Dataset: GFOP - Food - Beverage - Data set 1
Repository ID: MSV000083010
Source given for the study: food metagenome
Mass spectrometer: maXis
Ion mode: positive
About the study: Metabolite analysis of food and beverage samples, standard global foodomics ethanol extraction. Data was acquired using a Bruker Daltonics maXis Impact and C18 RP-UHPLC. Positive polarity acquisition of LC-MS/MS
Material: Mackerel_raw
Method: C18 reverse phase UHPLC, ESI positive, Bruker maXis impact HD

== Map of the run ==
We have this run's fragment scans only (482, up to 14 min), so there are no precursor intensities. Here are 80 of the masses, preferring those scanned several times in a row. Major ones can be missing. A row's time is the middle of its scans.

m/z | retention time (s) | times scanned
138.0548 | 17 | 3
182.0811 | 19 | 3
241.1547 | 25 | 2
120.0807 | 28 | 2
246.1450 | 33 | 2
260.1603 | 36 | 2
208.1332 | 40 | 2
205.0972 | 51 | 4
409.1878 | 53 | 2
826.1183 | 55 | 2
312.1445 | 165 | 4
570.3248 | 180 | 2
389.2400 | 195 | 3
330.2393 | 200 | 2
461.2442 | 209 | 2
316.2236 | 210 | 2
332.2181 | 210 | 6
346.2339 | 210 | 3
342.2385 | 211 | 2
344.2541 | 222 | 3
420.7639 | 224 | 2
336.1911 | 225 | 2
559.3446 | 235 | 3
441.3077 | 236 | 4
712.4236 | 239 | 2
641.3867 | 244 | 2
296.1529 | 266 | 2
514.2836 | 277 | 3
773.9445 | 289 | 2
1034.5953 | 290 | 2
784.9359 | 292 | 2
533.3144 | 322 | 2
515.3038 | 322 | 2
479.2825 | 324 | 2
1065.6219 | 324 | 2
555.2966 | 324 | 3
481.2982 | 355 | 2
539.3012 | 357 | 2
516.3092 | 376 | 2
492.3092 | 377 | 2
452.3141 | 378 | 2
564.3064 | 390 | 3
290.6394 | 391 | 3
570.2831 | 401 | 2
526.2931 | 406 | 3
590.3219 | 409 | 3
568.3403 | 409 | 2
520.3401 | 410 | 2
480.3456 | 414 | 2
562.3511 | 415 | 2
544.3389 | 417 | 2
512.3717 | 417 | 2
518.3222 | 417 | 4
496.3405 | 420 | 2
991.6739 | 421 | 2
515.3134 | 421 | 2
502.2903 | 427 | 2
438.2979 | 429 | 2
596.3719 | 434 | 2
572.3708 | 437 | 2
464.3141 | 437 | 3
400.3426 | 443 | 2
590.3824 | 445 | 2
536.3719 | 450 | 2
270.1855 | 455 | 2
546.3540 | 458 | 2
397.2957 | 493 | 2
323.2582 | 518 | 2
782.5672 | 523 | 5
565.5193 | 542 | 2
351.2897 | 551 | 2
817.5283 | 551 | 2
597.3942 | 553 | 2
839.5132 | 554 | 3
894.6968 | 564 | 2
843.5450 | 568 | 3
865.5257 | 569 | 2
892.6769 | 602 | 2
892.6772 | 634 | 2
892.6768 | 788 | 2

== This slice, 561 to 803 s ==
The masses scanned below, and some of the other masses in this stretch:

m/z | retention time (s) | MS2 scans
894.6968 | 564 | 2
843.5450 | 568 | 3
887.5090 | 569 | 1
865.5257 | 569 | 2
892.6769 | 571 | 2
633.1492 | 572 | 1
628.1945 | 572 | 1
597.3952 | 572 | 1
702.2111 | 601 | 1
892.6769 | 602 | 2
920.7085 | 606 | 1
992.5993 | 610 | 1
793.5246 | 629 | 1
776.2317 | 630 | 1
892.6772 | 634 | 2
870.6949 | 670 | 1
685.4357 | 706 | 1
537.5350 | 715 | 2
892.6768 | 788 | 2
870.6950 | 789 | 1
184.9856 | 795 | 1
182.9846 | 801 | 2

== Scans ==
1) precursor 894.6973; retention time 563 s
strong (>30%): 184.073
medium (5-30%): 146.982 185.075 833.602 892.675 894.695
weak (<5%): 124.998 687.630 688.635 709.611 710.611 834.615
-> Ion formula probably C52H97NO8P+. (p = 0.72).
Annotated peaks:
- 184.073 C5H15NO4P+
- 894.695 C52H97NO8P+ precursor

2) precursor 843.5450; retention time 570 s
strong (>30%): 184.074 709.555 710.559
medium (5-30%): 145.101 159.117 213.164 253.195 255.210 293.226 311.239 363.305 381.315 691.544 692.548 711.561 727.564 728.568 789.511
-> Fragments with one fitting formula: 159.117 C12H15+, 145.101 C11H13+. No formula scored well. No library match.

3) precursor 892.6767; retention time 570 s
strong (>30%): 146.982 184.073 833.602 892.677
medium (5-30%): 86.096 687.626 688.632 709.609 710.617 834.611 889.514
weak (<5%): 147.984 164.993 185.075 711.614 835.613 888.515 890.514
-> Ion formula C50H96NNaO8P+; adduct and structure open. (p = 0.97).
Annotated peaks:
- 86.096 C5H12N+
- 146.982 C2H5NaO4P+
- 164.993 C2H7NaO5P+
- 687.626 C43H84NaO4+
- 710.617 C41H86NNaO4P+
- 833.602 C47H87NaO8P+ loss of C3H9N
- 834.611 C47H88NaO8P+•
- 892.677 C50H96NNaO8P+ precursor

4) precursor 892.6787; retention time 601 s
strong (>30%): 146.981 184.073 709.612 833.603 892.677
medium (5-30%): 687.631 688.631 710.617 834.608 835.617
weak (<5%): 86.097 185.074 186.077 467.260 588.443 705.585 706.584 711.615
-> Ion formula C50H96NNaO8P+; adduct and structure open. (p = 0.97). Class: Glycerophospholipids.
Annotated peaks:
- 146.981 C2H5NaO4P+
- 833.603 C47H87NaO8P+ loss of C3H9N
- 835.617 C47H89NaO8P+ loss of C3H7N
- 892.677 C50H96NNaO8P+ precursor

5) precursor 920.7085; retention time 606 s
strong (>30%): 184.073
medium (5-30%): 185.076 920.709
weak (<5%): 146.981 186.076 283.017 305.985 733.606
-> Lipid: PC 46:5 (C54H98NO8P, [M+H]+).
Annotated peaks:
- 184.073 C5H15NO4P+
- 920.709 C54H99NO8P+ precursor

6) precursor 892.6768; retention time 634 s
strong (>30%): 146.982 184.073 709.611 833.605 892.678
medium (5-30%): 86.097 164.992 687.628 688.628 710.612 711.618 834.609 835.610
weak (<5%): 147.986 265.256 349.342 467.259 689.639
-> Ion C50H96NNaO8P+, likely [M+Na]+ of C50H96NO8P; structure open. (p = 0.94). Class: Glycerophospholipids.
Annotated peaks:
- 86.097 C5H12N+
- 146.982 C2H5NaO4P+
- 164.992 C2H7NaO5P+
- 833.605 C47H87NaO8P+ loss of C3H9N
- 892.678 C50H96NNaO8P+ precursor

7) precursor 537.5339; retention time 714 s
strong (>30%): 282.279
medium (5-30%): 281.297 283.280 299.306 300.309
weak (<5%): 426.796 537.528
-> Tentatively N-[2-(hexadecanoylamino)ethyl]hexadecanamide, CCCCCCCCCCCCCCCC(=O)NCCNC(=O)CCCCCCCCCCCCCCC or a related isomer (C34H68N2O2, [M+H]+). (p = 0.68).
Annotated peaks:
- 282.279 C18H36NO+
- 299.306 C18H39N2O+

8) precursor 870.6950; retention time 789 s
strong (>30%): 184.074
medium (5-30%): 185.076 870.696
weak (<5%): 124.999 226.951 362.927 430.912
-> [M+H]+ of PC 42:2, C50H96NO8P (rule-based lipid annotation).
Annotated peaks:
- 184.074 C5H15NO4P+
- 870.696 C50H97NO8P+ precursor

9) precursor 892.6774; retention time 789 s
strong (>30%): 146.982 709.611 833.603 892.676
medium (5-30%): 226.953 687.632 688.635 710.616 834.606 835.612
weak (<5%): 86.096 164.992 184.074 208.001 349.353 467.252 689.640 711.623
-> Elutes with scan 8, and together they fit one molecule, C50H96NO8P, as [M+H]+ there and [M+Na]+ here. So this ion is probably C50H96NNaO8P+.
Annotated peaks:
- 86.096 C5H12N+
- 146.982 C2H5NaO4P+
- 164.992 C2H7NaO5P+
- 467.252 C23H41NaO6P+
- 687.632 C48H81NO+•
- 833.603 C47H87NaO8P+ loss of C3H9N
- 892.676 C50H96NNaO8P+ precursor

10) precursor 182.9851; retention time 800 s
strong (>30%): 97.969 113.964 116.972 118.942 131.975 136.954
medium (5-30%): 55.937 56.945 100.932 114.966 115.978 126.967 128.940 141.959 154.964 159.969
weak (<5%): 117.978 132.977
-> Reads as inorganic or metal-containing ion. (p = 0.80)

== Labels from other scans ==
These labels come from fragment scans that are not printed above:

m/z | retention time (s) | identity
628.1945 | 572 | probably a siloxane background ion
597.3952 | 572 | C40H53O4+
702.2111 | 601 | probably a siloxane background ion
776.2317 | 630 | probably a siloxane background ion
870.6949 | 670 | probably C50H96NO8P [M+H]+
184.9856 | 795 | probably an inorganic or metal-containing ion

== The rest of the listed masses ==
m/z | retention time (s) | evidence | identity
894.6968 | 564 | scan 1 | tentatively C52H97NO8P+
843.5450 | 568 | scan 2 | not assigned
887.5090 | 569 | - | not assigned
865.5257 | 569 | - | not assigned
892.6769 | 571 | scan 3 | C50H96NNaO8P+
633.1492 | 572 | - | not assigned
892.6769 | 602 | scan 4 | C50H96NNaO8P+
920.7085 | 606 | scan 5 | PC 46:5, C54H98NO8P [M+H]+
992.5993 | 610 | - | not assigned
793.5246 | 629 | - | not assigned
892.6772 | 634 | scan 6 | probably C50H96NO8P [M+Na]+
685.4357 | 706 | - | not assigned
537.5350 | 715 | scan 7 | tentatively N-[2-(hexadecanoylamino)ethyl]hexadecanamide or an isomer, C34H68N2O2 [M+H]+, usually a lab contaminant
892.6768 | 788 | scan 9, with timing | probably [M+Na]+ of the molecule that gives 870.6950 (PC 42:2)
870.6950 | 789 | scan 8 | PC 42:2, C50H96NO8P [M+H]+
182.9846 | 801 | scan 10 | probably an inorganic or metal-containing ion

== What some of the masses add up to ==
- At 789 s, 2 masses probably come from one molecule, PC 42:2 (C50H96NO8P): 870.6950 [M+H]+ and 892.6768 [M+Na]+.